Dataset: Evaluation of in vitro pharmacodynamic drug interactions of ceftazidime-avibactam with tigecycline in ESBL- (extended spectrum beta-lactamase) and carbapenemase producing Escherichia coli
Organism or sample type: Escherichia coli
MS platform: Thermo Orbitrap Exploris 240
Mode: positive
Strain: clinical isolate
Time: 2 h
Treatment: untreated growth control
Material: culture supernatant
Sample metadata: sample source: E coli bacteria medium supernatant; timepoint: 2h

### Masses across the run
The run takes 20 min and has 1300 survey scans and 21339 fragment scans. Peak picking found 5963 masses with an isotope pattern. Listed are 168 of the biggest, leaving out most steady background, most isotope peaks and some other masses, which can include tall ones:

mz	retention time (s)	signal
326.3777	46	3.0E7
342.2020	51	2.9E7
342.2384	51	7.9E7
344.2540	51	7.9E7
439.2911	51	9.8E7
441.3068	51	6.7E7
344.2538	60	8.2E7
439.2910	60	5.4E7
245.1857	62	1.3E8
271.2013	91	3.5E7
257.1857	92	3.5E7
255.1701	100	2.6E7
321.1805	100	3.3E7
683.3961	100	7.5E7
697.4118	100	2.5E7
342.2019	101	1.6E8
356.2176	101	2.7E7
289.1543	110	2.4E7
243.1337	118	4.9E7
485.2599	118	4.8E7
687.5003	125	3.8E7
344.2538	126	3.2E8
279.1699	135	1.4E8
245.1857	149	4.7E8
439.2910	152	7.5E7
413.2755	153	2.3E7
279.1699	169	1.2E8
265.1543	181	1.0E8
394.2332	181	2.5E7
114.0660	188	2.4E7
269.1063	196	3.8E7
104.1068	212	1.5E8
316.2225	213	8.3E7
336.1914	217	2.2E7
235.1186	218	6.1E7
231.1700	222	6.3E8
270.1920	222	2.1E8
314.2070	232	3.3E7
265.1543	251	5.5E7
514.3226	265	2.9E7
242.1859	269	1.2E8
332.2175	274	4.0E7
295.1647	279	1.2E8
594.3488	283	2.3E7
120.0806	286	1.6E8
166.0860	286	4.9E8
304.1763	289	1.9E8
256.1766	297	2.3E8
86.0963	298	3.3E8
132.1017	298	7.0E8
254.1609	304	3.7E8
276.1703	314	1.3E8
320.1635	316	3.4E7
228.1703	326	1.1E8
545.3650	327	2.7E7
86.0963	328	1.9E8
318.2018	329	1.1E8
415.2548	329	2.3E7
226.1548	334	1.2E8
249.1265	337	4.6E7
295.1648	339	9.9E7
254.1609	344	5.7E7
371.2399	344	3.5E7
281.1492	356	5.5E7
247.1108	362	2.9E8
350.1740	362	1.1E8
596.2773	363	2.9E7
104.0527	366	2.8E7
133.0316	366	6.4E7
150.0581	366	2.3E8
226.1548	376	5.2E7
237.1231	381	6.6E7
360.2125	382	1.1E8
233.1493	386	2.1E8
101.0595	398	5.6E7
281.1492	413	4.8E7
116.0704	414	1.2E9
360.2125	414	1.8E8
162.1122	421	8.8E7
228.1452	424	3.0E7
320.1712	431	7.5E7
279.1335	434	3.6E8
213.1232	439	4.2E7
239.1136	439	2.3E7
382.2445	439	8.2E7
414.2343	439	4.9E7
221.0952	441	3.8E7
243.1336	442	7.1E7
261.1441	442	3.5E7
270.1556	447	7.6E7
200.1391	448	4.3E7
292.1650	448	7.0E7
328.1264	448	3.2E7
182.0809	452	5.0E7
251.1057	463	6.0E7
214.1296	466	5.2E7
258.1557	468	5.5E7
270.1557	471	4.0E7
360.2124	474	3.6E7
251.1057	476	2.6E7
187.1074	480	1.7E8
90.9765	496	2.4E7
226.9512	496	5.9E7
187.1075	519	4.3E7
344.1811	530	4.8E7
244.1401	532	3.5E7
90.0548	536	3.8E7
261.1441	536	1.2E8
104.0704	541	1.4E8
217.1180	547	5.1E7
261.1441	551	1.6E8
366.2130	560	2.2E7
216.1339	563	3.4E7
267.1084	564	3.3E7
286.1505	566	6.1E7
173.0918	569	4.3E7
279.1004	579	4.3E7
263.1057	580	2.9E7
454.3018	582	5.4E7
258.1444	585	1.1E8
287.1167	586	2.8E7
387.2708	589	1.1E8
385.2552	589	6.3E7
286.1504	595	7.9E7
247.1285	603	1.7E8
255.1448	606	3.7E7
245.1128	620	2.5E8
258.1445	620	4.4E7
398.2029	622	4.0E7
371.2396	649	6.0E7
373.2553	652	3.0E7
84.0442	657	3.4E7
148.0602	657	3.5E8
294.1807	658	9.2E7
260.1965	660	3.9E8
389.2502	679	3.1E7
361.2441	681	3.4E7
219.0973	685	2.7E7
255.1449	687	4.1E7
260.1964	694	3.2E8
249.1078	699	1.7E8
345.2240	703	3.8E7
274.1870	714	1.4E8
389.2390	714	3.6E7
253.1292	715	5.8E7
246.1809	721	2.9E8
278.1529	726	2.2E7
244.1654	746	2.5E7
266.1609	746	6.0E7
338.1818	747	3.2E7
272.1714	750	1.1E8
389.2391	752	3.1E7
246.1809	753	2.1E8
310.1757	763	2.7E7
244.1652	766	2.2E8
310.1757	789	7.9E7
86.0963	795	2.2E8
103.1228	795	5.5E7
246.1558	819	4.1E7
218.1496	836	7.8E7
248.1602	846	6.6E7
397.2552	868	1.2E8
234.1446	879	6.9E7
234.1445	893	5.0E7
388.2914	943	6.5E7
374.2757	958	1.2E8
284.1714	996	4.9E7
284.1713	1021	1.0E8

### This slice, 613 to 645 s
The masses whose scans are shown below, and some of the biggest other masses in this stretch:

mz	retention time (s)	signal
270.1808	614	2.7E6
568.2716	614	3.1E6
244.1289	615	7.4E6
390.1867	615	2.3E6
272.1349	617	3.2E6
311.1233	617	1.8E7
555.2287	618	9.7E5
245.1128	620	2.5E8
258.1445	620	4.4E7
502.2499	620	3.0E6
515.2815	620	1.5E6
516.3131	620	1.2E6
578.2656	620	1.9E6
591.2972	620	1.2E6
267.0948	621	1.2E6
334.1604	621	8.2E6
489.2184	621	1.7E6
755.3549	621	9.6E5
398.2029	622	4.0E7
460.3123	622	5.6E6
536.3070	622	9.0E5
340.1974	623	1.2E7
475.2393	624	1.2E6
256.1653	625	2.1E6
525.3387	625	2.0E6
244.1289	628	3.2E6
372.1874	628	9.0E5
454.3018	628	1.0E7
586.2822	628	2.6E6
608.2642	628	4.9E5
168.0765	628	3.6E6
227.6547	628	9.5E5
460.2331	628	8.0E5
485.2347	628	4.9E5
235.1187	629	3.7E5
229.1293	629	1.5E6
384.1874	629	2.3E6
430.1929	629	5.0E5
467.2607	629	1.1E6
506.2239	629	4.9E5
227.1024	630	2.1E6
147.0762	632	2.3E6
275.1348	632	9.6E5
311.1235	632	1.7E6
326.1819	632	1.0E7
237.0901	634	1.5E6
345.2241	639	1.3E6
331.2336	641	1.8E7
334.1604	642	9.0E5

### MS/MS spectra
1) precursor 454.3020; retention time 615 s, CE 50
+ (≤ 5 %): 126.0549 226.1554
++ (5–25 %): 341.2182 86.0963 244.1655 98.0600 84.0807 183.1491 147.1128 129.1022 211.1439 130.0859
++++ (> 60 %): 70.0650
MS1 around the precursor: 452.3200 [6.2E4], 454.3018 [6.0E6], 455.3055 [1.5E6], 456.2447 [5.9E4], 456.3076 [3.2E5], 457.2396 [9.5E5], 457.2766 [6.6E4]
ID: Likely formula C22H39N5O5 ([M+H]+, ion C22H40N5O5+). Likely class: Polypeptides.
Possible structures for C22H39N5O5 [M+H]+ (probability): CCC(C)C(N)C(=O)N1CCCC1C(=O)N1CCCC1C(=O)NC(CCCCN)C(=O)O (in silico) 20%; something else 80%
Assigned peaks: 70.0650 C4H8N+; 84.0807 C5H10N+; 86.0963 C5H12N+; 98.0600 C5H8NO+; 126.0549 C6H8NO2+; 129.1022 C6H13N2O+; 130.0859 C6H12NO2+; 147.1128 C6H15N2O2+; 183.1491 C10H19N2O+; 211.1439 C11H19N2O2+; 244.1655 C11H22N3O3+; 341.2182 C16H29N4O4+ loss of C6H11NO

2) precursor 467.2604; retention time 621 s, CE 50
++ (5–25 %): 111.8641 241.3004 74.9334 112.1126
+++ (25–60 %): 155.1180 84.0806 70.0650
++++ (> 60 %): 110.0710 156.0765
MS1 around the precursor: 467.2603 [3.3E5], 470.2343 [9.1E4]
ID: Formula C21H34N6O6 ([M+H]+), rings plus double bonds: 8. No structure assigned.
Assigned peaks: 70.0650 C4H8N+; 84.0806 C5H10N+; 110.0710 C5H8N3+; 112.1126 C7H14N+; 155.1180 C8H15N2O+; 156.0765 C6H10N3O2+

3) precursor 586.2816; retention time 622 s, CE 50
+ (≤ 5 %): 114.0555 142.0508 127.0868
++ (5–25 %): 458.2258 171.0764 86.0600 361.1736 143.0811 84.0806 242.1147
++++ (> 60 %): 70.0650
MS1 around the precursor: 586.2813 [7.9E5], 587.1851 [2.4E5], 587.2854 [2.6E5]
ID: Likely formula C24H39N7O10 ([M+H]+, ion C24H40N7O10+). Likely class: Polypeptides.
Assigned peaks: 70.0650 C4H8N+; 84.0806 C5H10N+; 86.0600 C4H8NO+; 114.0555 C5H8NO2+; 143.0811 C6H11N2O2+; 171.0764 C7H11N2O3+; 242.1147 C11H12N7+

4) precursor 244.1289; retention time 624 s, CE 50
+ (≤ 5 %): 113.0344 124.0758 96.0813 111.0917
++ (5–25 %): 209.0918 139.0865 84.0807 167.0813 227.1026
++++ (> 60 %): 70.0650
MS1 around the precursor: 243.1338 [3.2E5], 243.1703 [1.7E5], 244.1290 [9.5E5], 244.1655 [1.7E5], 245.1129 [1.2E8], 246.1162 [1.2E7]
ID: Ion formula C10H18N3O4+; adduct and structure open.
Possible structures for C10H17N3O4 [M+H]+ (probability): Pro-Gln, NC(=O)CCC(NC(=O)C1CCCN1)C(=O)O 9%; NC(=O)C(CCC(=O)O)NC(=O)C1CCCN1 3%; something else 88%
Assigned peaks: 70.0650 C4H8N+ loss of C6H10N2O4; 84.0807 C5H10N+ loss of C5H8N2O4; 113.0344 C4H5N2O2+ loss of C6H13NO2; 124.0758 C7H10NO+ loss of C3H8N2O3; 139.0865 C7H11N2O+ loss of C3H7NO3; 167.0813 C8H11N2O2+ loss of C2H7NO2; 209.0918 C10H13N2O3+ loss of H2O + NH3; 227.1026 C10H15N2O4+ loss of NH3

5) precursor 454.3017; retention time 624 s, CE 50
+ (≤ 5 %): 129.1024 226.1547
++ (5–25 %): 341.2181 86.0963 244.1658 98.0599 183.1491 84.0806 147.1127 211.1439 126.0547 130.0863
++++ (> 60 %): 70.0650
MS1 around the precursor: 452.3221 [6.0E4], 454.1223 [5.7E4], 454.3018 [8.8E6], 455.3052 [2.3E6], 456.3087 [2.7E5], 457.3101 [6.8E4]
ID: Likely formula C22H39N5O5 ([M+H]+, ion C22H40N5O5+). Likely class: Polypeptides.
Possible structures for C22H39N5O5 [M+H]+ (probability): CCC(C)C(N)C(=O)N1CCCC1C(=O)N1CCCC1C(=O)NC(CCCCN)C(=O)O (in silico) 20%; something else 80%
Assigned peaks: 70.0650 C4H8N+; 84.0806 C5H10N+; 86.0963 C5H12N+; 98.0599 C5H8NO+; 126.0547 C6H8NO2+; 129.1024 C6H13N2O+; 130.0863 C6H12NO2+; 147.1127 C6H15N2O2+; 183.1491 C10H19N2O+; 211.1439 C11H19N2O2+; 244.1658 C11H22N3O3+; 341.2181 C16H29N4O4+ loss of C6H11NO

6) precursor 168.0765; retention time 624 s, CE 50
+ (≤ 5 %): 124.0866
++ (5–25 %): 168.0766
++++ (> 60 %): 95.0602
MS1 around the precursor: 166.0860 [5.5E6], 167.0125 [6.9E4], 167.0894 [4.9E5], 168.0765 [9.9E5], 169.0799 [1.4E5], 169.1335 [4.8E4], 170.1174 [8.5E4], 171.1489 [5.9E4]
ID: Likely Spinacine, O=C(O)C1Cc2[nH]cnc2CN1 (C7H9N3O2, [M+H]+). Likely class: Carboxylic acids and derivatives.
Possible structures for C7H9N3O2 [M+H]+ (probability): Spinacine, O=C(O)C1Cc2[nH]cnc2CN1 86%; something else 14%
Assigned peaks: 95.0602 C5H7N2+ loss of C2H3NO2; 168.0766 C7H10N3O2+ precursor

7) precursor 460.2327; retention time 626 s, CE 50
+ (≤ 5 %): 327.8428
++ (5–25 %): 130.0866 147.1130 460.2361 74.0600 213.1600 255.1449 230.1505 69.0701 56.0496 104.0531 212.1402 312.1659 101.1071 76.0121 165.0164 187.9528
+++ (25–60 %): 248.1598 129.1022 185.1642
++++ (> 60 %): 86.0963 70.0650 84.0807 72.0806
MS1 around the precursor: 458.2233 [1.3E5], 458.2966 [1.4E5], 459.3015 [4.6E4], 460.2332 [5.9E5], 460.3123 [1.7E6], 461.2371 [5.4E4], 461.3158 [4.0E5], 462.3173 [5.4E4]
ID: Best ion formula, uncertain: C18H34N7O5S+. The spectrum may be mixed.
Possible structures for C18H33N7O5S [M+H]+ (probability): CSCCC(N)C(=O)NCC(=O)N1CCCC1C(=O)NC(CCCNC(=N)N)C(=O)O (in silico) 15%; something else 85%
Assigned peaks: 56.0496 C3H6N+; 69.0701 C5H9+; 70.0650 C4H8N+; 72.0806 C4H10N+; 74.0600 C3H8NO+; 84.0807 C5H10N+; 86.0963 C5H12N+; 101.1071 C5H13N2+; 104.0531 C4H10NS+; 129.1022 C6H13N2O+; 130.0866 C6H12NO2+; 147.1130 C6H15N2O2+; 185.1642 C10H21N2O+; 213.1600 C11H21N2O2+; 230.1505 C10H20N3O3+; 248.1598 C10H22N3O4+; 255.1449 C11H19N4O3+; 312.1659 C13H22N5O4+ loss of C5H12N2OS; 460.2361 C18H34N7O5S+ precursor

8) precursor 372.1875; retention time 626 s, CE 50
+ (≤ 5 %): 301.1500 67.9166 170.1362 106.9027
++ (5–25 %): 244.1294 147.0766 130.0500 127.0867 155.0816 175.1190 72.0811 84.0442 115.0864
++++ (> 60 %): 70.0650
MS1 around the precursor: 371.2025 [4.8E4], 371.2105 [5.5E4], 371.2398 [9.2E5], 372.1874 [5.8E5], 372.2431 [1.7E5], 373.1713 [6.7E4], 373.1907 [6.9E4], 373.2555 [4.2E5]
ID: Likely formula C15H25N5O6 ([M+H]+, ion C15H26N5O6+). Likely class: Polypeptides.
Possible structures for C15H25N5O6 [M+H]+ (probability): CC(N)C(=O)NCC(=O)N1CCCC1C(=O)NC(CCC(N)=O)C(=O)O (in silico) 20%; something else 80%
Assigned peaks: 70.0650 C4H8N+; 72.0811 C4H10N+; 84.0442 C4H6NO+; 115.0864 C5H11N2O+; 127.0867 C6H11N2O+; 130.0500 C5H8NO3+; 147.0766 C5H11N2O3+; 155.0816 C7H11N2O2+; 175.1190 C6H15N4O2+ loss of C9H11NO4; 244.1294 C10H18N3O4+ loss of C5H8N2O2

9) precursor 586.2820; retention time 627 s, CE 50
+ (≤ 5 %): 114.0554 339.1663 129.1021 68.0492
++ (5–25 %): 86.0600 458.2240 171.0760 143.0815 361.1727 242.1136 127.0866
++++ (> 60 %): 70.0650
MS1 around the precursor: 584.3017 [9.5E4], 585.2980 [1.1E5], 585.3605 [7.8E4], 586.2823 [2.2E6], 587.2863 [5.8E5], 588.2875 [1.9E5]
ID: Likely formula C24H39N7O10 ([M+H]+, ion C24H40N7O10+). Likely class: Polypeptides.
Assigned peaks: 70.0650 C4H8N+; 86.0600 C4H8NO+; 114.0554 C5H8NO2+; 127.0866 C6H11N2O+; 143.0815 C6H11N2O2+; 171.0760 C7H11N2O3+; 242.1136 C10H16N3O4+; 458.2240 C19H32N5O8+ loss of C5H8N2O2

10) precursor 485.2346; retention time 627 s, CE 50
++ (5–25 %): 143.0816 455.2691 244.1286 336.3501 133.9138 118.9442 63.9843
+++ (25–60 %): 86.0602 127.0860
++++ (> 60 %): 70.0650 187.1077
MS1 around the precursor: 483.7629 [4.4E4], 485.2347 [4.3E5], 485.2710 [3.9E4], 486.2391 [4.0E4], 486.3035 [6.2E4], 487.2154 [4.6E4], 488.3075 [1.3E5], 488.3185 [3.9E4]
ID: Likely formula C20H32N6O8 ([M+H]+, ion C20H33N6O8+). Likely class: Polypeptides.
Assigned peaks: 70.0650 C4H8N+; 86.0602 C4H8NO+; 127.0860 C6H11N2O+; 143.0816 C6H11N2O2+; 187.1077 C8H15N2O3+; 244.1286 C10H18N3O4+

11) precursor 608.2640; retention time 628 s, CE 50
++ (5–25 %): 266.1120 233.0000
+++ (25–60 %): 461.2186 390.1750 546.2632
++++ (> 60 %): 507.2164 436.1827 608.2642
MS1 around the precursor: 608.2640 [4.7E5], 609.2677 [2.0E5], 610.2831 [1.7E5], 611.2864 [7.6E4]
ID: Elutes with scan 3, and the two masses fit one molecule, C24H39N7O10, as [M+H]+ there and [M+Na]+ here. So this ion is probably C24H39N7NaO10+.
Assigned peaks: 266.1120 C11H13N7Na+; 507.2164 C20H32N6NaO8+ loss of C4H7NO2; 546.2632 C23H37N7NaO7+ loss of CH2O3; 608.2642 C24H39N7NaO10+ precursor

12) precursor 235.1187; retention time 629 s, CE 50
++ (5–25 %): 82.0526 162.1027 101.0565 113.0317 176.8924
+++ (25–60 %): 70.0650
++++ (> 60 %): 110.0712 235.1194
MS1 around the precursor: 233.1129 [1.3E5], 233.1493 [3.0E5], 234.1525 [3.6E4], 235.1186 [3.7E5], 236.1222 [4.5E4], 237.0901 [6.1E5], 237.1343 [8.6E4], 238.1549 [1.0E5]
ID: Ion formula C11H15N4O2+; adduct and structure open. Likely class: Carboxylic acids and derivatives.
Assigned peaks: 70.0650 C4H8N+ loss of C7H7N3O2; 110.0712 C5H8N3+ loss of C6H7NO2; 162.1027 C9H12N3+ loss of C2H3NO2; 235.1194 C11H15N4O2+ precursor

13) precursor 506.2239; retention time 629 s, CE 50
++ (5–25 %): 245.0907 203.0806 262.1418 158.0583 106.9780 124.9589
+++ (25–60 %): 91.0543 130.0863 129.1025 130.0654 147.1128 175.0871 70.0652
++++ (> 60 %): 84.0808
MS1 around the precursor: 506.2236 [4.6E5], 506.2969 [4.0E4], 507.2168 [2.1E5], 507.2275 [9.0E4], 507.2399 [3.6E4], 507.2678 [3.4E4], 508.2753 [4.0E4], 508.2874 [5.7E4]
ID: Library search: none. No confident formula. Small ions: 147.1128 C6H15N2O2+, 130.0863 C6H12NO2+, 130.0654 C9H8N+, 129.1025 C6H13N2O+, 91.0543 C7H7+, 84.0808 C5H10N+, 70.0652 C4H8N+. Often a marker: 130.0654 (indole methylene), 91.0543 (benzyl or tropylium), 84.0808 (lysine or pipecolate immonium); isomers are possible.

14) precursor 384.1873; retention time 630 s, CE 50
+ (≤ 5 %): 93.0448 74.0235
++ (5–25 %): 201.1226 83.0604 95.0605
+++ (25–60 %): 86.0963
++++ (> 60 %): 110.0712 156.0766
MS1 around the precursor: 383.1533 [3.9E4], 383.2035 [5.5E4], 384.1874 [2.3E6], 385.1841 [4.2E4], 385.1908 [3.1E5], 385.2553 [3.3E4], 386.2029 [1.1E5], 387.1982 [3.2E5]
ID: [M+H]+ of C16H25N5O6; a weak lead is CC(C)CC(NC(=O)C(N)Cc1cnc[nH]1)C(=O)NC(CC(=O)O)C(=O)O or something close to it. Likely class: Polypeptides.
Possible structures for C16H25N5O6 [M+H]+ (probability): CC(C)CC(NC(=O)C(N)Cc1cnc[nH]1)C(=O)NC(CC(=O)O)C(=O)O 11%; CCC(C)C(NC(=O)C(N)Cc1cnc[nH]1)C(=O)NC(CC(=O)O)C(=O)O 6%; something else 83%
Assigned peaks: 83.0604 C4H7N2+; 86.0963 C5H12N+; 95.0605 C5H7N2+; 110.0712 C5H8N3+; 156.0766 C6H10N3O2+; 201.1226 C9H17N2O3+ loss of C7H9N3O3

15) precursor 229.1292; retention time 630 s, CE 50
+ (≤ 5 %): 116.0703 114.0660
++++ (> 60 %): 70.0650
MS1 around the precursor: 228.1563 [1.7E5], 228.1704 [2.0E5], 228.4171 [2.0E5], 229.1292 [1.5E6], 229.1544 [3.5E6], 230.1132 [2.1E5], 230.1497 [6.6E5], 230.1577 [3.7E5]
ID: Likely CC1NC(=NCCCC(N)C(=O)O)N=C1O (C9H16N4O3, [M+H]+). Likely class: Carboxylic acids and derivatives. The spectrum may be mixed.
Possible structures for C9H16N4O3 [M+H]+ (probability): CC1NC(=NCCCC(N)C(=O)O)N=C1O 87%; something else 13%
Assigned peaks: 70.0650 C4H8N+ loss of C5H9N3O3; 116.0703 C5H10NO2+ loss of C4H7N3O

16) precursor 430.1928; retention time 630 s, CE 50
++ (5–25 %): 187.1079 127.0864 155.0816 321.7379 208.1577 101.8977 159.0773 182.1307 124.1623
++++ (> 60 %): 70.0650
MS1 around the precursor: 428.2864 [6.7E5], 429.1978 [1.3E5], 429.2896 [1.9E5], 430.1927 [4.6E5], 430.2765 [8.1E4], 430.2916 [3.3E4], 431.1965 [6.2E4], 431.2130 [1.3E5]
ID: Likely formula C17H27N5O8 ([M+H]+, ion C17H28N5O8+). Likely class: Polypeptides.
Assigned peaks: 70.0650 C4H8N+; 127.0864 C6H11N2O+; 155.0816 C7H11N2O2+; 187.1079 C8H15N2O3+

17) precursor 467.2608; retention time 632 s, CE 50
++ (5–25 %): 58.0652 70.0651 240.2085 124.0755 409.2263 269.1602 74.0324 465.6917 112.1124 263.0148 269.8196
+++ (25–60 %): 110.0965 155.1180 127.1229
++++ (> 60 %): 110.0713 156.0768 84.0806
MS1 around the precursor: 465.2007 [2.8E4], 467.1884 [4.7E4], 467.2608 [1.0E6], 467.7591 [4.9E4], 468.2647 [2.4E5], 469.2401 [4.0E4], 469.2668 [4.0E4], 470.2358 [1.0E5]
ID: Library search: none. Ranked ion formulas (unconfirmed): C21H35N6O6+, score 0.82. If right, neutral C21H34N6O6, [M+H]+. Assuming C21H35N6O6+: assigned product ions: 269.1602 C12H21N4O3+, 156.0768 C6H10N3O2+, 155.1180 C8H15N2O+, 127.1229 C7H15N2+, 124.0755 C7H10NO+, 112.1124 C7H14N+, 110.0965 C7H12N+, 110.0713 C5H8N3+, 84.0806 C5H10N+, 70.0651 C4H8N+, 58.0652 C3H8N+.

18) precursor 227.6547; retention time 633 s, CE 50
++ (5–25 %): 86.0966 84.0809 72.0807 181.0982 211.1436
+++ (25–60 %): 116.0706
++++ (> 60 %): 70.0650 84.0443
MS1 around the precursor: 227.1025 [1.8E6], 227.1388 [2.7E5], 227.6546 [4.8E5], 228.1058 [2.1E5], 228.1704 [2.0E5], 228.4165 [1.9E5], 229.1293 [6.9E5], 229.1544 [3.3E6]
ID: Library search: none. No confident formula.

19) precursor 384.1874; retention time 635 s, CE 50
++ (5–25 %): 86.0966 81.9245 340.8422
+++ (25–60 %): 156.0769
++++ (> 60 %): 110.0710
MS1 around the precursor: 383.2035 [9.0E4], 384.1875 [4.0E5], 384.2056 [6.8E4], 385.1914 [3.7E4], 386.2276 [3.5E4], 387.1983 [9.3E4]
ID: [M+H]+ of C16H25N5O6; a weak lead is CC(C)CC(NC(=O)C(N)CC(=O)O)C(=O)NC(Cc1cnc[nH]1)C(=O)O or something close to it. Likely class: Polypeptides.
Assigned peaks: 86.0966 C5H12N+; 110.0710 C5H8N3+; 156.0769 C6H10N3O2+

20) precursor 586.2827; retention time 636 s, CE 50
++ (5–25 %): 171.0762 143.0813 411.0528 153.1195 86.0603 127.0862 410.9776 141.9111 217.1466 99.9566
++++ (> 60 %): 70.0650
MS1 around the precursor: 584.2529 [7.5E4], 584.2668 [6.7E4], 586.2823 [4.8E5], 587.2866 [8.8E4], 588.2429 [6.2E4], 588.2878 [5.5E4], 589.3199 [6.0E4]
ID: Likely formula C24H39N7O10 ([M+H]+, ion C24H40N7O10+). Likely class: Polypeptides. A better scan would help confirm this.
Assigned peaks: 70.0650 C4H8N+; 86.0603 C4H8NO+; 127.0862 C6H11N2O+; 143.0813 C6H11N2O2+; 171.0762 C7H11N2O3+

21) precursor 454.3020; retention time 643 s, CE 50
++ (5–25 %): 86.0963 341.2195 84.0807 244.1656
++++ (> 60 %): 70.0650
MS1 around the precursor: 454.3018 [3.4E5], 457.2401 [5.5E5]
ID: Likely formula C22H39N5O5 ([M+H]+, ion C22H40N5O5+). Likely class: Polypeptides.
Possible structures for C22H39N5O5 [M+H]+ (probability): CCC(C)C(N)C(=O)N1CCCC1C(=O)N1CCCC1C(=O)NC(CCCCN)C(=O)O (in silico) 20%; something else 80%
Assigned peaks: 70.0650 C4H8N+; 84.0807 C5H10N+; 86.0963 C5H12N+; 244.1656 C11H22N3O3+; 341.2195 C18H31NO5+•

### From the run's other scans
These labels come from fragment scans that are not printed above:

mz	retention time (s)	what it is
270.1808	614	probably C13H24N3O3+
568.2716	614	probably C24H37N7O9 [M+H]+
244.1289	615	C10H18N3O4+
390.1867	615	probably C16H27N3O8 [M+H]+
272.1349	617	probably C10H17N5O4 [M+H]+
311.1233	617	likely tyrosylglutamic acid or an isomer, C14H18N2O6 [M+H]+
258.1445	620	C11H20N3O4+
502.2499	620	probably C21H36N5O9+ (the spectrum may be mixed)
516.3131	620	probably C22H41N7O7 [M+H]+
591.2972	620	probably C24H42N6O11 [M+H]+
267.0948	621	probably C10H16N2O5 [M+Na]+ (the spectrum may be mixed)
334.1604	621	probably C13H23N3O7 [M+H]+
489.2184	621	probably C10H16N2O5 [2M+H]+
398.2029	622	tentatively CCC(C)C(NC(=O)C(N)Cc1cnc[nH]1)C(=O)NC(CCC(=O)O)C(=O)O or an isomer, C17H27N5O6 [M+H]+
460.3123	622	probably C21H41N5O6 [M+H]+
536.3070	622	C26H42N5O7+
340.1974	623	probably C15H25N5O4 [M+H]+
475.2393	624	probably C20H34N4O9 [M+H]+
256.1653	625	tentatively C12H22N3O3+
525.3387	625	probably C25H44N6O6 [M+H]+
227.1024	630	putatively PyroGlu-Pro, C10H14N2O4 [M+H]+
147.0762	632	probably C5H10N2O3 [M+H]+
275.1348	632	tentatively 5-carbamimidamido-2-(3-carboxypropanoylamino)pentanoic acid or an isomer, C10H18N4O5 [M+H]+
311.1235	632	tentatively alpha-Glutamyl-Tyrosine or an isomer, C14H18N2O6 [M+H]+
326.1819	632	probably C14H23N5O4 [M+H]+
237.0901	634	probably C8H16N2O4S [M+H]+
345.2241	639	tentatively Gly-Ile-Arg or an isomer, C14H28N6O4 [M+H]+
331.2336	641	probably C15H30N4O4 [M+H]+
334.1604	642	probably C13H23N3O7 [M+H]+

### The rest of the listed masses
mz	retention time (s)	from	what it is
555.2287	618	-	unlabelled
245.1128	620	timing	probably [M+H]+ of the molecule that gives 267.0948 (C10H16N2O5)
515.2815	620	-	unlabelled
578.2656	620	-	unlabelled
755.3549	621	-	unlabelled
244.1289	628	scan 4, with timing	probably [M+NH4]+ of the molecule that gives 227.1024 (putatively PyroGlu-Pro)
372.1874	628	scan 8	probably C15H25N5O6 [M+H]+
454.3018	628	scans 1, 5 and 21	probably C22H39N5O5 [M+H]+
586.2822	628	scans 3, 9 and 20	probably C24H39N7O10 [M+H]+
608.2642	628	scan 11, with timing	probably [M+Na]+ of the molecule that gives 586.2822 (C24H39N7O10)
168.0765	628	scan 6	likely Spinacine, C7H9N3O2 [M+H]+
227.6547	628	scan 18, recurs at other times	unlabelled (perhaps background, or a peak's tail)
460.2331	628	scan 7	tentatively C18H34N7O5S+ (the spectrum may be mixed)
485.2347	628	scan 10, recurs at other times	probably C20H32N6O8 [M+H]+ (perhaps background, or a peak's tail)
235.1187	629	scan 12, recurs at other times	C11H15N4O2+ (perhaps background, or a peak's tail)
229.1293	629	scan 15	likely CC1NC(=NCCCC(N)C(=O)O)N=C1O, C9H16N4O3 [M+H]+ (the spectrum may be mixed)
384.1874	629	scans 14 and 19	tentatively CC(C)CC(NC(=O)C(N)Cc1cnc[nH]1)C(=O)NC(CC(=O)O)C(=O)O or an isomer, C16H25N5O6 [M+H]+
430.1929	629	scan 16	probably C17H27N5O8 [M+H]+
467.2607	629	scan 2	probably C21H34N6O6 [M+H]+
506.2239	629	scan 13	unlabelled

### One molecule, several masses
- At 621 s, 2 masses probably come from one molecule, C10H16N2O5: 267.0948 [M+Na]+ and 245.1128 [M+H]+.
- At 628 s, 2 masses probably come from one molecule, C24H39N7O10: 586.2822 [M+H]+ and 608.2642 [M+Na]+.
- At 630 s, 2 masses probably come from one molecule, putatively PyroGlu-Pro (C10H14N2O4): 227.1024 [M+H]+ and 244.1289 [M+NH4]+.